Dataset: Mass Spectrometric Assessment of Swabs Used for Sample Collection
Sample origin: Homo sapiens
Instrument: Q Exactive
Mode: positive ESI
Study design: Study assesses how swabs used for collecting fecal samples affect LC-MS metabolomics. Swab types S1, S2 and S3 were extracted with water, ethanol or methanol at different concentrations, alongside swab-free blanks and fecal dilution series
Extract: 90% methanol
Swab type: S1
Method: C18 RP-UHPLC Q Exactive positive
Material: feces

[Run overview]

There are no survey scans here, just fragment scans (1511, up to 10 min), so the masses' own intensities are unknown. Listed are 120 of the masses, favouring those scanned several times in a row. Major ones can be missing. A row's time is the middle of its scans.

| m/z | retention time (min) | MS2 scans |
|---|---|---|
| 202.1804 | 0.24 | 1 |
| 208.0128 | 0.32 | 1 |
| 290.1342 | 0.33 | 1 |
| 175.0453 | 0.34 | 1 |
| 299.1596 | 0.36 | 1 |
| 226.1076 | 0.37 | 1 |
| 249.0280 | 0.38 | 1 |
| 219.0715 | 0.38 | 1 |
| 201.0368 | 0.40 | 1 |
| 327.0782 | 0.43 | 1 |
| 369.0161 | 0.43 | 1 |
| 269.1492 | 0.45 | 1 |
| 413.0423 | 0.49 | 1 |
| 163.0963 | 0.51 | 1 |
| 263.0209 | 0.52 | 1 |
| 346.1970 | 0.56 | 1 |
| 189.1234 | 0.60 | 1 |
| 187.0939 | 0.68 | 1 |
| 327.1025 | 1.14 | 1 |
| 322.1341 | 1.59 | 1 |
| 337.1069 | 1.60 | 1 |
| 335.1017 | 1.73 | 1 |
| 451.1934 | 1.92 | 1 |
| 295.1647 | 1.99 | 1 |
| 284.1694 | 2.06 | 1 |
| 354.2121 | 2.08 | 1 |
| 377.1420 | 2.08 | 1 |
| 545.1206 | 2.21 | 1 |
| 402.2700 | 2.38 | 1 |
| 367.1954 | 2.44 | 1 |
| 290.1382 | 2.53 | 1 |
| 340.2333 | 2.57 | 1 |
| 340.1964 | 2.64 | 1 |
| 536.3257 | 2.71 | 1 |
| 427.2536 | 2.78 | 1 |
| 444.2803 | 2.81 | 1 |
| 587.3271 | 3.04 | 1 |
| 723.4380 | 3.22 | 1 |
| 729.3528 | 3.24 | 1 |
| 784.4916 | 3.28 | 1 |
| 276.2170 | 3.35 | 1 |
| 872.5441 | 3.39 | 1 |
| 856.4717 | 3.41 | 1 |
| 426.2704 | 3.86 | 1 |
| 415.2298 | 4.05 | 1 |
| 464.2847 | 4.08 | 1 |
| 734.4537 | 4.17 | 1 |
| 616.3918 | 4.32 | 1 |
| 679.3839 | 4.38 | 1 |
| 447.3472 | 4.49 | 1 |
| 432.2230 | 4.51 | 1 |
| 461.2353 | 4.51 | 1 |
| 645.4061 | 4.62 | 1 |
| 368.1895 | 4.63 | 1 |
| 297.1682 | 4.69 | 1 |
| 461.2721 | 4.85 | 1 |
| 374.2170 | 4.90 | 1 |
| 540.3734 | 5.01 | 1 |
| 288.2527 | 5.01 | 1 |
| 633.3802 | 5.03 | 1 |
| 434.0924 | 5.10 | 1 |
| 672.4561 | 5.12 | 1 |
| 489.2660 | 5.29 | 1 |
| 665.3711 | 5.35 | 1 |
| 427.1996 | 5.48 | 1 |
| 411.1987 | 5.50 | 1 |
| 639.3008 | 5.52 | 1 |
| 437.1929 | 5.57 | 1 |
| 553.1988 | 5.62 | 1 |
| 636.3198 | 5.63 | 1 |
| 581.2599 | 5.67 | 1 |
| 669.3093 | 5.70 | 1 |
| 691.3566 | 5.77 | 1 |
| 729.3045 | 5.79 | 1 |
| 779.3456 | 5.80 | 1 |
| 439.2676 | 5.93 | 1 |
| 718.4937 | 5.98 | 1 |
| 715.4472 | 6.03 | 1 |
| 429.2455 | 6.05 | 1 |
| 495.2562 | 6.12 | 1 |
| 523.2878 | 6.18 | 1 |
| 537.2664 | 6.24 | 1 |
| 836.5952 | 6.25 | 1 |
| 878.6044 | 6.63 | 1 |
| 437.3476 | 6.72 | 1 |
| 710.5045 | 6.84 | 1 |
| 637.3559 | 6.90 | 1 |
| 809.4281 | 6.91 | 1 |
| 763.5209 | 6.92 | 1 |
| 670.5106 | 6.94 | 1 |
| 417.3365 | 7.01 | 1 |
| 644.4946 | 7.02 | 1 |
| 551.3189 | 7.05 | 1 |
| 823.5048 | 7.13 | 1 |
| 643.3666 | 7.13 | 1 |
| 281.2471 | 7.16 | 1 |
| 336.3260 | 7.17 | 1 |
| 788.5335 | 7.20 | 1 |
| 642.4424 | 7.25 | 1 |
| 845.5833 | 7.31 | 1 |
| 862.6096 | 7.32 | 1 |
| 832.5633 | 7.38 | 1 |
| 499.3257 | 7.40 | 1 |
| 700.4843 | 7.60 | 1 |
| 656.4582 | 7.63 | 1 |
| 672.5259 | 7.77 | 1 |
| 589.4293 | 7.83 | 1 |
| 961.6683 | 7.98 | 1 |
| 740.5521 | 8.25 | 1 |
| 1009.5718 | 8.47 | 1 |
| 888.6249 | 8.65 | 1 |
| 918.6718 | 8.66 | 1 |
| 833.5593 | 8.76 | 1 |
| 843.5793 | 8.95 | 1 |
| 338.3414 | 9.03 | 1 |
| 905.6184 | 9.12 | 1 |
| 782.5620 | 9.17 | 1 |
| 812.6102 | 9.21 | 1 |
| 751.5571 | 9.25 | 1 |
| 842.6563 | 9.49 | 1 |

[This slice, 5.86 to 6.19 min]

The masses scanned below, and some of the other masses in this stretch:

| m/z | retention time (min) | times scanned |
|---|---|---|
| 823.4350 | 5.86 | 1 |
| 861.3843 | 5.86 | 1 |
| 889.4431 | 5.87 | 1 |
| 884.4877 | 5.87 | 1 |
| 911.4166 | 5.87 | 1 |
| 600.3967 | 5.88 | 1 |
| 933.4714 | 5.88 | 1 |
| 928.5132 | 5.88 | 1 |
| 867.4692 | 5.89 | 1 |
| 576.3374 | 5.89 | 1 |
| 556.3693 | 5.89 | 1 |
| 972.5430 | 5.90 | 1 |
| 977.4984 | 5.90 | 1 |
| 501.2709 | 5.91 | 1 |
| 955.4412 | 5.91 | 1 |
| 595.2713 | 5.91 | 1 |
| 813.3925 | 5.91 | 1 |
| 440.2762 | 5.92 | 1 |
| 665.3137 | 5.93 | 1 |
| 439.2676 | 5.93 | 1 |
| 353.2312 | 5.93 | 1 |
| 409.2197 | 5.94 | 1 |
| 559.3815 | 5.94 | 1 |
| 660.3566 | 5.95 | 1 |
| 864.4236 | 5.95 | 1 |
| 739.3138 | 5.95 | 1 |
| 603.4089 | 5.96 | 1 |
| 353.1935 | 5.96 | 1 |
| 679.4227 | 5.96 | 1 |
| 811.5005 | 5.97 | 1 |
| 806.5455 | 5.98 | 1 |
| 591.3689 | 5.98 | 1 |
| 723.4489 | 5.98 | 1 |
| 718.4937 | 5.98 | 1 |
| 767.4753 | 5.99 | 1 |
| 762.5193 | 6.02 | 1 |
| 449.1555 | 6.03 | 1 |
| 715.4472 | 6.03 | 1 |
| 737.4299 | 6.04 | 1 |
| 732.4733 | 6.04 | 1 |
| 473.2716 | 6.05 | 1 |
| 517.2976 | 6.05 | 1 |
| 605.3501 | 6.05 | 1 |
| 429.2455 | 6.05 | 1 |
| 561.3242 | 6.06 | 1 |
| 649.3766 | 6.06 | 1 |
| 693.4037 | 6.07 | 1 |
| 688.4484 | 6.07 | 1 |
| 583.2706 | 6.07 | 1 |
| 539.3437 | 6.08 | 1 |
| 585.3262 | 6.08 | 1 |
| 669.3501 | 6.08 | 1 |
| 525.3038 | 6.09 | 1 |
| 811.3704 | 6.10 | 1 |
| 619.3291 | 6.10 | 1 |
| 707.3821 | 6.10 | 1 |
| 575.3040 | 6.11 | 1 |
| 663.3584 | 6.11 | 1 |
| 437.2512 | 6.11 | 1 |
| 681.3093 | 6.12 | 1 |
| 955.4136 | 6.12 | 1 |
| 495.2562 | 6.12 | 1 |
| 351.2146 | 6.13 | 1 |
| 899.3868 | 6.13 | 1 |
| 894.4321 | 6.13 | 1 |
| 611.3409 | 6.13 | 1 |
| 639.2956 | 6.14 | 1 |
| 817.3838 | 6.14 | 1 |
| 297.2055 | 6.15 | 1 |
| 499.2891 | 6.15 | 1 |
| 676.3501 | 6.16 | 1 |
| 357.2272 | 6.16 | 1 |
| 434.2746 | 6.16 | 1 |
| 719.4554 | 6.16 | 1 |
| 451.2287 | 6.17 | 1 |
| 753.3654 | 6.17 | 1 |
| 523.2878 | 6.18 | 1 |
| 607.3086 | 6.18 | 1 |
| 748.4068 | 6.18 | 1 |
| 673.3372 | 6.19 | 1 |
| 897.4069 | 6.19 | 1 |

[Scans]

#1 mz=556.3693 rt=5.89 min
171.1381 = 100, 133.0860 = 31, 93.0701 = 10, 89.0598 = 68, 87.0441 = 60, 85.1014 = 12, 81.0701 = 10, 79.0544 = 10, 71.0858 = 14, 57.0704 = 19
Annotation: Ion C26H54NO11+, likely [M+NH4]+ of C26H50O11; structure open. Confidence 0.92.
Peak assignments: 171.1381: C10H19O2+; 93.0701: C7H9+; 89.0598: C4H9O2+; 87.0441: C4H7O2+; 85.1014: C6H13+; 81.0701: C6H9+; 79.0544: C6H7+; 71.0858: C5H11+; 57.0704: C4H9+
Possible structures for C26H50O11 [M+NH4]+ (probability): CCCCCCCC(=O)OCCOCCOCCOCCOCCOCCOCCOCCOC(C)=O: 0.10; CCCCC(CC)C(=O)OCCOCCOCCOCCOCCOCCOCCOCCOC(C)=O: 0.09; CCCCCCCC(=O)OCCOCCOCCOCCOCCOCCOCCOCCC(=O)OC: 0.04; CCCCCCCCCC(=O)OCCOCCOCCOCCOCCOCCOCCOCC(=O)O: 0.03; none of these: 0.74

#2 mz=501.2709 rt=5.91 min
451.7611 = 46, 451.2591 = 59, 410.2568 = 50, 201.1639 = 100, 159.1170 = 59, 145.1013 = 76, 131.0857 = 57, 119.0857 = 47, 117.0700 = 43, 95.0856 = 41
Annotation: Best ion formula, uncertain: C25H41O10+. Confidence 0.59.
Peak assignments: 201.1639: C15H21+; 159.1170: C12H15+; 145.1013: C11H13+; 131.0857: C10H11+; 119.0857: C9H11+; 117.0700: C9H9+; 95.0856: C7H11+

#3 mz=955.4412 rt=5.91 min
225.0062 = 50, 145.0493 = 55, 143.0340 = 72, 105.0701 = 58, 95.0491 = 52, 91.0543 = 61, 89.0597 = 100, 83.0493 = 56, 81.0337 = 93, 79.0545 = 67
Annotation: Low-mass fragments fit 105.0701 C8H9+, 95.0491 C6H7O+, 91.0543 C7H7+, 89.0597 C4H9O2+, 83.0493 C5H7O+, 81.0337 C5H5O+, 79.0545 C6H7+. Commonly read as 91.0543 (benzyl or tropylium), 89.0597 (polyethylene glycol unit), though other structures fit. No formula scored well. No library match.

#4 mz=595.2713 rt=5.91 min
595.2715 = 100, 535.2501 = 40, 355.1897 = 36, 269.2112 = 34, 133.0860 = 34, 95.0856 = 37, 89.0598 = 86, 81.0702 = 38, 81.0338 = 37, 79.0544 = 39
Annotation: Precursor loses C2H4O2 to 535.2501. Low-mass fragments fit 95.0856 C7H11+, 89.0598 C4H9O2+, 81.0702 C6H9+, 81.0338 C5H5O+, 79.0544 C6H7+. Commonly read as 89.0598 (polyethylene glycol unit), though other structures fit. Formula candidates: C25H43N2O14+, score 0.29; C28H44NaO12+, score 0.11; C23H48O15P+, score 0.09. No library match.

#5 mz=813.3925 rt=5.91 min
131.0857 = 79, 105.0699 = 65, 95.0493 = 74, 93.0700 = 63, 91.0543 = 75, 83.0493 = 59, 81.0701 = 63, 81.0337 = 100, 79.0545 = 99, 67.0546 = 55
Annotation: Low-mass fragments fit 131.0857 C10H11+, 105.0699 C8H9+, 95.0493 C6H7O+, 93.0700 C7H9+, 91.0543 C7H7+, 83.0493 C5H7O+, 81.0701 C6H9+, 81.0337 C5H5O+, 79.0545 C6H7+, 67.0546 C5H7+. Commonly read as 91.0543 (benzyl or tropylium), though other structures fit. No formula scored well. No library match.

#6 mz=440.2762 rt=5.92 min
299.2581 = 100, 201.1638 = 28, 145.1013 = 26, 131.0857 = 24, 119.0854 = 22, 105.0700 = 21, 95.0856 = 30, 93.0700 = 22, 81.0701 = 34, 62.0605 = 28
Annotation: [M+H]+ of LPE 15:0, C20H42NO7P (rule-based lipid annotation). The spectrum gives chain length, not branching or attachment site.
Peak assignments: 299.2581: C18H35O3+ (loss of C2H8NO4P); 201.1638: C15H21+; 145.1013: C11H13+; 131.0857: C10H11+; 119.0854: C9H11+; 105.0700: C8H9+; 95.0856: C7H11+; 93.0700: C7H9+; 81.0701: C6H9+; 62.0605: C2H8NO+

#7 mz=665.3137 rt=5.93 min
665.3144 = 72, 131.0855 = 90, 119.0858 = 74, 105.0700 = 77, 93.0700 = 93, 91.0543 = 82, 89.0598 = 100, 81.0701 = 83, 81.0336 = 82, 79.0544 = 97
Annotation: Ion C32H50NaO13+, likely [M+Na]+ of C32H50O13; structure open. This ion alone may not settle the call. Confidence 0.88.
Peak assignments: 665.3144: precursor; 131.0855: C10H11+; 119.0858: C9H11+; 105.0700: C8H9+; 93.0700: C7H9+; 91.0543: C7H7+; 89.0598: C4H9O2+; 81.0701: C6H9+; 81.0336: C5H5O+; 79.0544: C6H7+

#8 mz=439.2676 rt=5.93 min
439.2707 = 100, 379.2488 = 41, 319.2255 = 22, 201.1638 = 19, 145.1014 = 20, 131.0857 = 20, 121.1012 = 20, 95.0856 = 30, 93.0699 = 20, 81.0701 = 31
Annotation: Ion C24H39O7+, likely [M+H]+ of C24H38O7; structure open. Confidence 0.77.
Peak assignments: 439.2707: precursor; 379.2488: C22H35O5+ (loss of C2H4O2); 201.1638: C15H21+; 145.1014: C11H13+; 131.0857: C10H11+; 121.1012: C9H13+; 95.0856: C7H11+; 93.0699: C7H9+; 81.0701: C6H9+

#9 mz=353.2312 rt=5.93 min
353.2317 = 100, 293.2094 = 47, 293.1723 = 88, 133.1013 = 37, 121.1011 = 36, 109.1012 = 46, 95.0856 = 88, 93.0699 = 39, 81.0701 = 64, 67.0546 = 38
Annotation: Ion C20H33O5+, likely [M+H]+ of C20H32O5; structure open. Confidence 0.92.
Peak assignments: 353.2317: precursor; 121.1011: C9H13+; 109.1012: C8H13+; 95.0856: C7H11+; 93.0699: C7H9+; 81.0701: C6H9+; 67.0546: C5H7+

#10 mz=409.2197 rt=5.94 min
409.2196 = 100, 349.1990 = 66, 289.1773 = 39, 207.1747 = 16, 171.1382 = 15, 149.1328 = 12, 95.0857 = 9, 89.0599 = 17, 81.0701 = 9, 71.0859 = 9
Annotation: Ion C20H34NaO7+, likely [M+Na]+ of C20H34O7; structure open. Confidence 0.98.
Peak assignments: 409.2196: precursor; 349.1990: C18H30NaO5+ (loss of C2H4O2); 289.1773: C16H26NaO3+ (loss of C4H8O4); 207.1747: C14H23O+; 171.1382: C10H19O2+; 149.1328: C11H17+; 95.0857: C7H11+; 89.0599: C4H9O2+; 81.0701: C6H9+; 71.0859: C5H11+

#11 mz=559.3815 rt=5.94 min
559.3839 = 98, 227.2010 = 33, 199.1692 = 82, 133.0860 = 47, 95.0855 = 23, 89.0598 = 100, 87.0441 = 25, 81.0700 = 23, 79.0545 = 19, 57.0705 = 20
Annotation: Low-mass fragments fit 95.0855 C7H11+, 89.0598 C4H9O2+, 87.0441 C4H7O2+, 81.0700 C6H9+, 79.0545 C6H7+, 57.0705 C4H9+. Commonly read as 89.0598 (polyethylene glycol unit), though other structures fit. Formula candidates: C28H56NaO9+, score 0.27; C30H55O9+, score 0.11. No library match.

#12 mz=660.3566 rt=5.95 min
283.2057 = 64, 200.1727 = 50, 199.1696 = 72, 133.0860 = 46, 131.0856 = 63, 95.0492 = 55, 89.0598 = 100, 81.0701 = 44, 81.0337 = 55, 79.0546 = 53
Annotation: Elutes with scan 7, and together they fit one molecule, C32H50O13, as [M+Na]+ there and [M+NH4]+ here. The ion is then C32H54NO13+.
Peak assignments: 283.2057: C20H27O+; 199.1696: C12H23O2+; 131.0856: C10H11+; 95.0492: C6H7O+; 89.0598: C4H9O2+; 81.0701: C6H9+; 81.0337: C5H5O+; 79.0546: C6H7+

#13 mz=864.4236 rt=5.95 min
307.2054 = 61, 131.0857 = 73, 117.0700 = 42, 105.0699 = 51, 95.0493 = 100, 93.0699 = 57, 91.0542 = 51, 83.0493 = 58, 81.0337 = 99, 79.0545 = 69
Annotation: Low-mass fragments fit 131.0857 C10H11+, 117.0700 C9H9+, 105.0699 C8H9+, 95.0493 C6H7O+, 93.0699 C7H9+, 91.0542 C7H7+, 83.0493 C5H7O+, 81.0337 C5H5O+, 79.0545 C6H7+. Commonly read as 91.0542 (benzyl or tropylium), though other structures fit. No formula scored well. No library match.

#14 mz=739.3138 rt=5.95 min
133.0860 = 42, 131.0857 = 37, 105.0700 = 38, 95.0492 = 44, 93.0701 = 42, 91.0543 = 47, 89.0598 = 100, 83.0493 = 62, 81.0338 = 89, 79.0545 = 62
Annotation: Low-mass fragments fit 131.0857 C10H11+, 105.0700 C8H9+, 95.0492 C6H7O+, 93.0701 C7H9+, 91.0543 C7H7+, 89.0598 C4H9O2+, 83.0493 C5H7O+, 81.0338 C5H5O+, 79.0545 C6H7+. Commonly read as 91.0543 (benzyl or tropylium), 89.0598 (polyethylene glycol unit), though other structures fit. Formula candidates: C31H51N2O18+, score 0.28; C29H56O19P+, score 0.28; C36H51O16+, score 0.17. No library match.

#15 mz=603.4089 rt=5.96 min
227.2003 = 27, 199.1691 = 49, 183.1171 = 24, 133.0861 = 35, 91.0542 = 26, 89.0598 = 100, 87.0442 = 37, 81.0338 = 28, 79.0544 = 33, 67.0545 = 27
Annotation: Formula candidates: C32H59O10+, score 0.72. Top candidate: [M+H]+ of C32H58O10. If C32H59O10+: peaks explained: 227.2003 C14H27O2+, 199.1691 C12H23O2+, 183.1171 C14H15+, 91.0542 C7H7+, 89.0598 C4H9O2+, 87.0442 C4H7O2+, 81.0338 C5H5O+, 79.0544 C6H7+, 67.0545 C5H7+. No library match.

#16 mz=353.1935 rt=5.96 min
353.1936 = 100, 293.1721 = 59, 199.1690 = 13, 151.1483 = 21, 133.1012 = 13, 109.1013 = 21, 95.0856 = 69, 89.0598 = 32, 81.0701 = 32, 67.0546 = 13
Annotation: Ion C17H30NaO6+, likely [M+Na]+ of C17H30O6; structure open. Confidence 0.94.
Peak assignments: 353.1936: precursor; 293.1721: C15H26NaO4+ (loss of C2H4O2); 199.1690: C12H23O2+ (loss of C5H7NaO4); 151.1483: C11H19+; 109.1013: C8H13+; 95.0856: C7H11+; 89.0598: C4H9O2+; 81.0701: C6H9+; 67.0546: C5H7+

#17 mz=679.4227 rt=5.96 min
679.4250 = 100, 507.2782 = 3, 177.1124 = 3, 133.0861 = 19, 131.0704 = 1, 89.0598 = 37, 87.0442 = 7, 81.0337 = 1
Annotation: Low-mass fragments fit 89.0598 C4H9O2+, 87.0442 C4H7O2+. Commonly read as 89.0598 (polyethylene glycol unit), though other structures fit. No formula scored well. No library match.

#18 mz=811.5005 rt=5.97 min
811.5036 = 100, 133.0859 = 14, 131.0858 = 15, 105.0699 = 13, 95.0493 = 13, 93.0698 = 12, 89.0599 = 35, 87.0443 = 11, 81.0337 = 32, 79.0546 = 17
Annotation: Tentatively CCCCCCCCCC(=O)OCCOCCOCCOCCOCCOCCOCCOCCOCCOCCOCCOCCOCCOCCO (C38H76O16, [M+Na]+). This ion alone may not settle the call. Confidence 0.67.
Peak assignments: 811.5036: precursor; 131.0858: C10H11+; 105.0699: C8H9+; 95.0493: C6H7O+; 93.0698: C7H9+; 89.0599: C4H9O2+; 87.0443: C4H7O2+; 81.0337: C5H5O+; 79.0546: C6H7+

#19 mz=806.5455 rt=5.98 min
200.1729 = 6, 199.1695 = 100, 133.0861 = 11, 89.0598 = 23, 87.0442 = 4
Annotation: Appears at about the same time as scan 18, and together they fit one molecule, C38H76O16, as [M+Na]+ there and [M+NH4]+ here. [M+NH4]+ of C38H76O16, probably CCCCCCCCCC(=O)OCCOCCOCCOCCOCCOCCOCCOCCOCCOCCOCCOCCOCCOCCO. Confidence 0.73.
Peak assignments: 199.1695: C12H23O2+ (*CCOC(=O)CCCCCCCCC); 89.0598: C4H9O2+ (*CCOCCO)
Possible structures for C38H76O16 [M+NH4]+ (probability): CCCCCCCCCC(=O)OCCOCCOCCOCCOCCOCCOCCOCCOCCOCCOCCOCCOCCOCCO: 0.73; none of these: 0.27

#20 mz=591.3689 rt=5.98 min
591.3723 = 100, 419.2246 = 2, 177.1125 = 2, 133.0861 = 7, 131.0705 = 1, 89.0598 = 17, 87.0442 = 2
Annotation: Low-mass fragments fit 89.0598 C4H9O2+, 87.0442 C4H7O2+. Commonly read as 89.0598 (polyethylene glycol unit), though other structures fit. Formula candidates: C25H55N2O13+, score 0.08. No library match.

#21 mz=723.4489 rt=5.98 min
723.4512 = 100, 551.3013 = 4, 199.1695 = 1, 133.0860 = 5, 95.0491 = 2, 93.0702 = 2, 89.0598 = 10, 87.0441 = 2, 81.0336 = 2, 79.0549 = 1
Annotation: Tentatively CCCCCCCCCC(=O)OCCOCCOCCOCCOCCOCCOCCOCCOCCOCCOCCOCCO (C34H68O14, [M+Na]+). This ion alone may not settle the call. Confidence 0.68.
Peak assignments: 723.4512: precursor; 199.1695: C12H23O2+; 95.0491: C6H7O+; 93.0702: C7H9+; 89.0598: C4H9O2+; 87.0441: C4H7O2+; 81.0336: C5H5O+; 79.0549: C6H7+

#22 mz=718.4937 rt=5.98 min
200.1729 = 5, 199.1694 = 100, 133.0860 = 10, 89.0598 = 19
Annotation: Appears at about the same time as scan 21, and together they fit one molecule, C34H68O14, as [M+Na]+ there and [M+NH4]+ here. Tentatively CCCCCCCCCC(=O)OCCOCCOCCOCCOCCOCCOCCOCCOCCOCCOCCOCCO (C34H68O14, [M+NH4]+). Confidence 0.62. Likely class: Fatty Acyls.
Peak assignments: 199.1694: C12H23O2+; 89.0598: C4H9O2+
Possible structures for C34H68O14 [M+NH4]+ (probability): CCCCCCCCCC(=O)OCCOCCOCCOCCOCCOCCOCCOCCOCCOCCOCCOCCO: 0.62; none of these: 0.38

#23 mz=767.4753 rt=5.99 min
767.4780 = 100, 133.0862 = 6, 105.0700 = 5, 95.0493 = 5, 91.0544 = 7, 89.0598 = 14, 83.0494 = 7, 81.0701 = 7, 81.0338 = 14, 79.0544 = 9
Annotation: Best ion formula, uncertain: C36H72NaO15+. This ion alone may not settle the call. Confidence 0.69.
Peak assignments: 767.4780: precursor; 105.0700: C8H9+; 95.0493: C6H7O+; 91.0544: C7H7+; 89.0598: C4H9O2+; 83.0494: C5H7O+; 81.0701: C6H9+; 81.0338: C5H5O+; 79.0544: C6H7+

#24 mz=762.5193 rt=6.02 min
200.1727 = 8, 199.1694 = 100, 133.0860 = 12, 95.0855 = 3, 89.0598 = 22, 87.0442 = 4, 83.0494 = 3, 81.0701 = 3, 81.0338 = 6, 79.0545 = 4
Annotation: [M+NH4]+ of C36H72O15, probably CCCCCCCCCC(=O)OCCOCCOCCOCCOCCOCCOCCOCCOCCOCCOCCOCCOCCO. Confidence 0.70. Likely class: Fatty Acyls.
Peak assignments: 199.1694: C12H23O2+ (*CCOC(=O)CCCCCCCCC); 89.0598: C4H9O2+ (*CCOCCO); 87.0442: C4H7O2+; 81.0338: C5H5O+; 79.0545: C6H7+
Possible structures for C36H72O15 [M+NH4]+ (probability): CCCCCCCCCC(=O)OCCOCCOCCOCCOCCOCCOCCOCCOCCOCCOCCOCCOCCO: 0.70; none of these: 0.30

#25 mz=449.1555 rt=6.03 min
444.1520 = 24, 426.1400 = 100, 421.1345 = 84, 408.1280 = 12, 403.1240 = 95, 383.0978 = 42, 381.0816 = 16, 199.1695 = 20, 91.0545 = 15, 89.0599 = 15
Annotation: Low-mass fragments fit 91.0545 C7H7+, 89.0599 C4H9O2+. No formula scored well. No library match.

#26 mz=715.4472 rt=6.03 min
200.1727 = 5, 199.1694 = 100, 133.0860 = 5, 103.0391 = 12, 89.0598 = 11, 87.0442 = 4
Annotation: Composition C34H67O15+; not identified further. Confidence 0.98.
Peak assignments: 199.1694: C12H23O2+; 103.0391: C4H7O3+; 89.0598: C4H9O2+; 87.0442: C4H7O2+

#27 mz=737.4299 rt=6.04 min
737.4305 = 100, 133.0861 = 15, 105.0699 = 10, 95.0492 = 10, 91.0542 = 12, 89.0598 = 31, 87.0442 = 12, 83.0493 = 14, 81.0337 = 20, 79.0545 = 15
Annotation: Tentatively CCCCCCCCCC(=O)OCCOCCOCCOCCOCCOCCOCCOCCOCCOCCOCCOCC(=O)O (C34H66O15, [M+Na]+). Confidence 0.57.
Peak assignments: 737.4305: precursor; 105.0699: C8H9+; 95.0492: C6H7O+; 91.0542: C7H7+; 89.0598: C4H9O2+; 87.0442: C4H7O2+; 83.0493: C5H7O+; 81.0337: C5H5O+; 79.0545: C6H7+
Possible structures for C34H66O15 [M+Na]+ (probability): CCCCCCCCCC(=O)OCCOCCOCCOCCOCCOCCOCCOCCOCCOCCOCCOCC(=O)O: 0.57; none of these: 0.43

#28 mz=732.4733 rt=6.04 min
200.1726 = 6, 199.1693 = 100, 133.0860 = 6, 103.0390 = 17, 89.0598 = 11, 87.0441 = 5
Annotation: Elutes with scan 27, and the two masses fit one molecule, C34H66O15, as [M+Na]+ there and [M+NH4]+ here. Tentatively CCCCCCCCCC(=O)OCCOCCOCCOCCOCCOCCOCCOCCOCCOCCOCCOCC(=O)O (C34H66O15, [M+NH4]+). Confidence 0.56.
Peak assignments: 199.1693: C12H23O2+; 103.0390: C4H7O3+; 89.0598: C4H9O2+; 87.0441: C4H7O2+
Possible structures for C34H66O15 [M+NH4]+ (probability): CCCCCCCCCC(=O)OCCOCCOCCOCCOCCOCCOCCOCCOCCOCCOCCOCC(=O)O: 0.56; CCCCCCCCCC(=O)OCCOC(=O)COCCOCCOCCOCCOCCOCCOCCOCCOCCOCCO (in silico): 0.05; none of these: 0.39

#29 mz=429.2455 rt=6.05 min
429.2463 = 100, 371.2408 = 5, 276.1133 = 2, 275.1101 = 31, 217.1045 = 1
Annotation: Ion C20H38NaO8+, likely [M+Na]+ of C20H38O8; structure open. Confidence 0.99.
Peak assignments: 429.2463: precursor; 371.2408: C18H36NaO6+ (loss of C2H2O2); 275.1101: C10H20NaO7+ (loss of C10H18O); 217.1045: C8H18NaO5+
Possible structures for C20H38O8 [M+Na]+ (probability): CCCCCCCCCC(=O)OCCOCCOCCOCCOCC(=O)O: 0.46; none of these: 0.54

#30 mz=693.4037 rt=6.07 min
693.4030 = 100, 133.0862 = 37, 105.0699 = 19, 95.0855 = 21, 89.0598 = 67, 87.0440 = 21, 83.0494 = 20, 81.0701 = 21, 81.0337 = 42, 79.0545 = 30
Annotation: Tentatively CCCCCCCCCC(=O)OCCOCCOCCOCCOCCOCCOCCOCCOCCOCCOCC(=O)O (C32H62O14, [M+Na]+). Confidence 0.57.
Peak assignments: 693.4030: precursor; 105.0699: C8H9+; 95.0855: C7H11+; 89.0598: C4H9O2+; 87.0440: C4H7O2+; 83.0494: C5H7O+; 81.0701: C6H9+; 81.0337: C5H5O+; 79.0545: C6H7+
Possible structures for C32H62O14 [M+Na]+ (probability): CCCCCCCCCC(=O)OCCOCCOCCOCCOCCOCCOCCOCCOCCOCCOCC(=O)O: 0.57; none of these: 0.43

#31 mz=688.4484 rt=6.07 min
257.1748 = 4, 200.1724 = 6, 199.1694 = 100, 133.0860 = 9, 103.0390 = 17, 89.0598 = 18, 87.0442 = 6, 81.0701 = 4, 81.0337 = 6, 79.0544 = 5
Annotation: Elutes with scan 30, and the two masses fit one molecule, C32H62O14, as [M+Na]+ there and [M+NH4]+ here. That would make the ion C32H66NO14+.
Peak assignments: 257.1748: C14H25O4+; 199.1694: C12H23O2+; 103.0390: C4H7O3+; 89.0598: C4H9O2+; 87.0442: C4H7O2+; 81.0701: C6H9+; 81.0337: C5H5O+; 79.0544: C6H7+
Possible structures for C32H62O14 [M+NH4]+ (probability): CCCCCCCCCC(=O)OCCOCCOCCOCCOCCOCCOCCOCCOCCOCCOCC(=O)O: 0.50; CCCCCCCCCC(=O)OCCOC(=O)COCCOCCOCCOCCOCCOCCOCCOCCOCCO (in silico): 0.05; none of these: 0.45

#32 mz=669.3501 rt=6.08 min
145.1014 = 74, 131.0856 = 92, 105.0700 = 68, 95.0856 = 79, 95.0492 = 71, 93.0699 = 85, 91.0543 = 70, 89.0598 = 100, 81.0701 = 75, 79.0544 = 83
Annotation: Low-mass fragments fit 145.1014 C11H13+, 131.0856 C10H11+, 105.0700 C8H9+, 95.0856 C7H11+, 95.0492 C6H7O+, 93.0699 C7H9+, 91.0543 C7H7+, 89.0598 C4H9O2+, 81.0701 C6H9+, 79.0544 C6H7+. Commonly read as 91.0543 (benzyl or tropylium), 89.0598 (polyethylene glycol unit), though other structures fit. Formula candidates: C34H53O13+, score 0.12. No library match.

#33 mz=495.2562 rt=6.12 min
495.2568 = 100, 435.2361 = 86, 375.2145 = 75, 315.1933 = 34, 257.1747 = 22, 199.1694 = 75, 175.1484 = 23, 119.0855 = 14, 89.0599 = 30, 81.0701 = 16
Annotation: Ion C24H40NaO9+, likely [M+Na]+ of C24H40O9; structure open. Confidence 0.80.
Peak assignments: 495.2568: precursor; 435.2361: C22H36NaO7+ (loss of C2H4O2); 375.2145: C20H32NaO5+ (loss of C4H8O4); 315.1933: C18H28NaO3+ (loss of C6H12O6); 257.1747: C14H25O4+; 199.1694: C12H23O2+; 175.1484: C13H19+; 119.0855: C9H11+; 89.0599: C4H9O2+; 81.0701: C6H9+

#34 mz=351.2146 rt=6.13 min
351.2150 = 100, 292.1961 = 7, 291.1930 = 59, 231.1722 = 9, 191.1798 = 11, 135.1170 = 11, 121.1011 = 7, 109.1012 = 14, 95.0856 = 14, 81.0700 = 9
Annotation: Ion C18H32NaO5+, likely [M+Na]+ of C18H32O5; structure open. Confidence 0.95.
Peak assignments: 351.2150: precursor; 291.1930: C16H28NaO3+ (loss of C2H4O2); 231.1722: C14H24NaO+ (loss of C4H8O4); 191.1798: C14H23+ (loss of C4H9NaO5); 135.1170: C10H15+; 121.1011: C9H13+; 109.1012: C8H13+; 95.0856: C7H11+; 81.0700: C6H9+

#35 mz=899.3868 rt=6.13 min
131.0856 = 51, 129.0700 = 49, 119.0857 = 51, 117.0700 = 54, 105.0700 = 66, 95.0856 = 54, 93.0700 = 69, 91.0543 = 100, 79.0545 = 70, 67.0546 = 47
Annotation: Low-mass fragments fit 131.0856 C10H11+, 129.0700 C10H9+, 119.0857 C9H11+, 117.0700 C9H9+, 105.0700 C8H9+, 95.0856 C7H11+, 93.0700 C7H9+, 91.0543 C7H7+, 79.0545 C6H7+, 67.0546 C5H7+. Commonly read as 91.0543 (benzyl or tropylium), though other structures fit. No formula scored well. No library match.

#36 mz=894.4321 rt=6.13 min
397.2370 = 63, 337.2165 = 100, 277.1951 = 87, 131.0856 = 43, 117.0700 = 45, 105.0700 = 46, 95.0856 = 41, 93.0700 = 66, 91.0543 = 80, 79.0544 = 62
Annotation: Low-mass fragments fit 131.0856 C10H11+, 117.0700 C9H9+, 105.0700 C8H9+, 95.0856 C7H11+, 93.0700 C7H9+, 91.0543 C7H7+, 79.0544 C6H7+. Commonly read as 91.0543 (benzyl or tropylium), though other structures fit. No formula scored well. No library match.

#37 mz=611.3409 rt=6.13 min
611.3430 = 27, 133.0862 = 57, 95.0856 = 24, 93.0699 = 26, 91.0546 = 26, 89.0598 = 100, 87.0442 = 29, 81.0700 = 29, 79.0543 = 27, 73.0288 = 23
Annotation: Low-mass fragments fit 95.0856 C7H11+, 93.0699 C7H9+, 91.0546 C7H7+, 89.0598 C4H9O2+, 87.0442 C4H7O2+, 81.0700 C6H9+, 79.0543 C6H7+, 73.0288 C3H5O2+. Commonly read as 91.0546 (benzyl or tropylium), 89.0598 (polyethylene glycol unit), though other structures fit. Formula candidates: C32H51O11+, score 0.34. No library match. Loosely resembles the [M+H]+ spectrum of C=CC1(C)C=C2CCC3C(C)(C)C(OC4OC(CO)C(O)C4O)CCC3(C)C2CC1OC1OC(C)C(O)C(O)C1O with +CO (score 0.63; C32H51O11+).

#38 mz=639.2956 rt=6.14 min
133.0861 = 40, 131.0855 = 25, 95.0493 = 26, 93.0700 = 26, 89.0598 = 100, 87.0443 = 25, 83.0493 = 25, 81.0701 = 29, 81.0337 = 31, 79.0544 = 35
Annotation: Low-mass fragments fit 131.0855 C10H11+, 95.0493 C6H7O+, 93.0700 C7H9+, 89.0598 C4H9O2+, 87.0443 C4H7O2+, 83.0493 C5H7O+, 81.0701 C6H9+, 81.0337 C5H5O+, 79.0544 C6H7+. Commonly read as 89.0598 (polyethylene glycol unit), though other structures fit. Formula candidates: C39H43O8+, score 0.46. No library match.

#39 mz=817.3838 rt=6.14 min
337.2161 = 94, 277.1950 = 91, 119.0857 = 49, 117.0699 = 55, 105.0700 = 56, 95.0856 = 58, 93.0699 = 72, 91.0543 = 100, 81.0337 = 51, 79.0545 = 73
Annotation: Low-mass fragments fit 119.0857 C9H11+, 117.0699 C9H9+, 105.0700 C8H9+, 95.0856 C7H11+, 93.0699 C7H9+, 91.0543 C7H7+, 81.0337 C5H5O+, 79.0545 C6H7+. Commonly read as 91.0543 (benzyl or tropylium), though other structures fit. No formula scored well. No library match.

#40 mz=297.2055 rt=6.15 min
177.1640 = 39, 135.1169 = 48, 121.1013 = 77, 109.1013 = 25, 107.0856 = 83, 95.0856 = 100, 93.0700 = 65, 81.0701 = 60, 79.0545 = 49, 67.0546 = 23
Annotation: The ion is best explained as C17H29O4+.
Peak assignments: 177.1640: C13H21+ (loss of C4H8O4); 135.1169: C10H15+ (loss of C7H14O4); 121.1013: C9H13+ (loss of C8H16O4); 109.1013: C8H13+ (loss of C9H16O4); 107.0856: C8H11+ (loss of C9H18O4); 95.0856: C7H11+; 93.0700: C7H9+; 81.0701: C6H9+; 79.0545: C6H7+; 67.0546: C5H7+

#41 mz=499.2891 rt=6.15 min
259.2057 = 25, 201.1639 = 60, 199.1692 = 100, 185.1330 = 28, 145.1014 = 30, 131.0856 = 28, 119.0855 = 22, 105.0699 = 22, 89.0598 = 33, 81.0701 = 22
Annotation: Formula candidates: C26H43O9+, score 0.67. If C26H43O9+: fragment formulas: 259.2057 C18H27O+, 201.1639 C15H21+, 199.1692 C12H23O2+, 185.1330 C14H17+, 145.1014 C11H13+, 131.0856 C10H11+, 119.0855 C9H11+, 105.0699 C8H9+, 89.0598 C4H9O2+, 81.0701 C6H9+. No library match.

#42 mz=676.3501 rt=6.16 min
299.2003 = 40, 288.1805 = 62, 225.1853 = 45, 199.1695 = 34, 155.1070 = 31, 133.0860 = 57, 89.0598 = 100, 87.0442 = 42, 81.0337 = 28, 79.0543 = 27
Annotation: Low-mass fragments fit 155.1070 C9H15O2+, 89.0598 C4H9O2+, 87.0442 C4H7O2+, 81.0337 C5H5O+, 79.0543 C6H7+. Commonly read as 89.0598 (polyethylene glycol unit), though other structures fit. No formula scored well. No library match.

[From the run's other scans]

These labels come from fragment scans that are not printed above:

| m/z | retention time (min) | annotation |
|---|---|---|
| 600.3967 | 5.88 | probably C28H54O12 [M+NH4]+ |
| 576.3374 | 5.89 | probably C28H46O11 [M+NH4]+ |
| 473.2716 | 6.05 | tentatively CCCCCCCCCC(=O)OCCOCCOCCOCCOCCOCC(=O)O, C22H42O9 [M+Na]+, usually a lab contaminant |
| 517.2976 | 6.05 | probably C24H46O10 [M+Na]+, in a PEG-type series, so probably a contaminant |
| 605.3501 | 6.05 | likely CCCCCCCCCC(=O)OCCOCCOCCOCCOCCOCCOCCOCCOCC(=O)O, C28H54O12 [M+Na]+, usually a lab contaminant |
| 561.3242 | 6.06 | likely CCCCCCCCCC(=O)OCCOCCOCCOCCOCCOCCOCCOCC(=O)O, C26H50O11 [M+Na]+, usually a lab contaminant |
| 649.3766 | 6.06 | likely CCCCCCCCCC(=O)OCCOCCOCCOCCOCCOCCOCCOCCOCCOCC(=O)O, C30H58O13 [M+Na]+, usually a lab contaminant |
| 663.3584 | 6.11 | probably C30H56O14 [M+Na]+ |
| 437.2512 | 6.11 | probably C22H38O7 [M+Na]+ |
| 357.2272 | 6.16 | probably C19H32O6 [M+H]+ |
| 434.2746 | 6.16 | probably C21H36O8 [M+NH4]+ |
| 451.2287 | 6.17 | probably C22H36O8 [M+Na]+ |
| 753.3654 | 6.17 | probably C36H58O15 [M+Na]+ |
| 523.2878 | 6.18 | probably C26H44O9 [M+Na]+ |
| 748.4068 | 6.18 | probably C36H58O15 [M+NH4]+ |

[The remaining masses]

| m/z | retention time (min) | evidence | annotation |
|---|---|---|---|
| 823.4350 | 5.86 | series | probably an ethoxylated polymer, one of a series with steps of C2H4O |
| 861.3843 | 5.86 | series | probably an ethoxylated polymer, one of a series with steps of C2H4O |
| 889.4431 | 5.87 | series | probably an ethoxylated polymer, one of a series with steps of C2H4O |
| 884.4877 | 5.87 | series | probably an ethoxylated polymer, one of a series with steps of C2H4O |
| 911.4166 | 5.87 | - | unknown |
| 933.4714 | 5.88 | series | probably an ethoxylated polymer, one of a series with steps of C2H4O |
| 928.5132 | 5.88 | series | probably an ethoxylated polymer, one of a series with steps of C2H4O |
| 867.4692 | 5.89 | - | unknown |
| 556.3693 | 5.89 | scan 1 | probably C26H50O11 [M+NH4]+ |
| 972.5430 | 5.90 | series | probably an ethoxylated polymer, one of a series with steps of C2H4O |
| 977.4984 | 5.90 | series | probably an ethoxylated polymer, one of a series with steps of C2H4O |
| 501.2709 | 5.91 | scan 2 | tentatively C25H41O10+ |
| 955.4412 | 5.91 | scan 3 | unknown |
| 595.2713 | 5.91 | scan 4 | unknown |
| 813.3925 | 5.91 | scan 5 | unknown |
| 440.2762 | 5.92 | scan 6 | LPE 15:0, C20H42NO7P [M+H]+ |
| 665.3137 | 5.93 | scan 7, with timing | probably [M+Na]+ of the molecule that gives 660.3566 (C32H50O13) |
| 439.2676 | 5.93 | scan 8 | probably C24H38O7 [M+H]+ |
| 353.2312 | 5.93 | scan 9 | probably C20H32O5 [M+H]+ |
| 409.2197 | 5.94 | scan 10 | probably C20H34O7 [M+Na]+ |
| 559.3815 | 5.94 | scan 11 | unknown |
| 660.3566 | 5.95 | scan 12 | probably C32H50O13 [M+NH4]+ |
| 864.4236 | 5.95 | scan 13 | unknown |
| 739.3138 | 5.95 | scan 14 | unknown |
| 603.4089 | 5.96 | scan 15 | unknown |
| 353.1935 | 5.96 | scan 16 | probably C17H30O6 [M+Na]+ |
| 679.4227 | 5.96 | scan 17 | unknown |
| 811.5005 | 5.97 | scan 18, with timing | probably [M+Na]+ of the molecule that gives 806.5455 (C38H76O16), usually a lab contaminant |
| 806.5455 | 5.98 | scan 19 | likely CCCCCCCCCC(=O)OCCOCCOCCOCCOCCOCCOCCOCCOCCOCCOCCOCCOCCOCCO, C38H76O16 [M+NH4]+, usually a lab contaminant |
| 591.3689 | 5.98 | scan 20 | unknown |
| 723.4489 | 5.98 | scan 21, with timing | probably [M+Na]+ of the molecule that gives 718.4937 (C34H68O14), usually a lab contaminant |
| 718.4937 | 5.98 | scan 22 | tentatively CCCCCCCCCC(=O)OCCOCCOCCOCCOCCOCCOCCOCCOCCOCCOCCOCCO, C34H68O14 [M+NH4]+, usually a lab contaminant |
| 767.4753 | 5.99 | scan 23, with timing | probably [M+Na]+ of the molecule that gives 762.5193 (C36H72O15), usually a lab contaminant |
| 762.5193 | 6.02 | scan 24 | likely CCCCCCCCCC(=O)OCCOCCOCCOCCOCCOCCOCCOCCOCCOCCOCCOCCOCCO, C36H72O15 [M+NH4]+, usually a lab contaminant |
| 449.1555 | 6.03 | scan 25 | unknown |
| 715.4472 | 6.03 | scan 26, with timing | probably [M+H]+ of the molecule that gives 732.4733 (C34H66O15), usually a lab contaminant |
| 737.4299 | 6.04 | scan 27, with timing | probably [M+Na]+ of the molecule that gives 732.4733 (C34H66O15), usually a lab contaminant |
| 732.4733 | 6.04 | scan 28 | tentatively CCCCCCCCCC(=O)OCCOCCOCCOCCOCCOCCOCCOCCOCCOCCOCCOCC(=O)O, C34H66O15 [M+NH4]+, usually a lab contaminant |
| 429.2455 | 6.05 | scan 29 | probably C20H38O8 [M+Na]+, in a PEG-type series, so probably a contaminant |
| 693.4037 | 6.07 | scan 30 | tentatively CCCCCCCCCC(=O)OCCOCCOCCOCCOCCOCCOCCOCCOCCOCCOCC(=O)O, C32H62O14 [M+Na]+, usually a lab contaminant |
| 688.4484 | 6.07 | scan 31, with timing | probably [M+NH4]+ of the molecule that gives 693.4037 (C32H62O14), usually a lab contaminant |
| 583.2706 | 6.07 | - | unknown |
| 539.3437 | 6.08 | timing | probably [M+H]+ of the molecule that gives 561.3242 (likely CCCCCCCCCC(=O)OCCOCCOCCOCCOCCOCCOCCOCC(=O)O), usually a lab contaminant |
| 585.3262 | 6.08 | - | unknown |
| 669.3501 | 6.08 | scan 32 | unknown |
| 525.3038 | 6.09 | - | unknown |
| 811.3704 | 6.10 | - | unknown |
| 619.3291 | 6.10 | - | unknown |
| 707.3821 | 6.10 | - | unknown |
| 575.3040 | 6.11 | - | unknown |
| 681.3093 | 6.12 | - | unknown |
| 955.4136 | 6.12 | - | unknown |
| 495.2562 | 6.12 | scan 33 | probably C24H40O9 [M+Na]+ |
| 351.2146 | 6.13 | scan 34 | probably C18H32O5 [M+Na]+ |
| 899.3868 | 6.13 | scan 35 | unknown |
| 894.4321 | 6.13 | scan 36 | unknown |
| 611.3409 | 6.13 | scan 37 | unknown |
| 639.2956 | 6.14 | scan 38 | unknown |
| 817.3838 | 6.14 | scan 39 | unknown |
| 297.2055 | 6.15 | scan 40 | C17H29O4+ |
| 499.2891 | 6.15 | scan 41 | unknown |
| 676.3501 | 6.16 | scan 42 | unknown |
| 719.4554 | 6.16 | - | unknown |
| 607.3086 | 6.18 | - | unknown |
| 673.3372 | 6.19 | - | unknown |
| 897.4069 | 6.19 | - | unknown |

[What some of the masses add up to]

- At 5.95 min, 2 masses probably come from one molecule, C32H50O13: 660.3566 [M+NH4]+ and 665.3137 [M+Na]+.
- At 5.98 min, 2 masses probably come from one molecule, likely CCCCCCCCCC(=O)OCCOCCOCCOCCOCCOCCOCCOCCOCCOCCOCCOCCOCCOCCO (C38H76O16), usually a lab contaminant: 806.5455 [M+NH4]+ and 811.5005 [M+Na]+.
- At 5.98 min, 2 masses probably come from one molecule, tentatively CCCCCCCCCC(=O)OCCOCCOCCOCCOCCOCCOCCOCCOCCOCCOCCOCCO (C34H68O14), usually a lab contaminant: 718.4937 [M+NH4]+ and 723.4489 [M+Na]+.
- At 6.02 min, 2 masses probably come from one molecule, likely CCCCCCCCCC(=O)OCCOCCOCCOCCOCCOCCOCCOCCOCCOCCOCCOCCOCCO (C36H72O15), usually a lab contaminant: 762.5193 [M+NH4]+ and 767.4753 [M+Na]+.
- At 6.04 min, 3 masses probably come from one molecule, tentatively CCCCCCCCCC(=O)OCCOCCOCCOCCOCCOCCOCCOCCOCCOCCOCCOCC(=O)O (C34H66O15), usually a lab contaminant: 732.4733 [M+NH4]+, 715.4472 [M+H]+ and 737.4299 [M+Na]+.
- At 6.06 min, 2 masses probably come from one molecule, likely CCCCCCCCCC(=O)OCCOCCOCCOCCOCCOCCOCCOCC(=O)O (C26H50O11), usually a lab contaminant: 561.3242 [M+Na]+ and 539.3437 [M+H]+.
- At 6.07 min, 2 masses probably come from one molecule, tentatively CCCCCCCCCC(=O)OCCOCCOCCOCCOCCOCCOCCOCCOCCOCCOCC(=O)O (C32H62O14), usually a lab contaminant: 693.4037 [M+Na]+ and 688.4484 [M+NH4]+.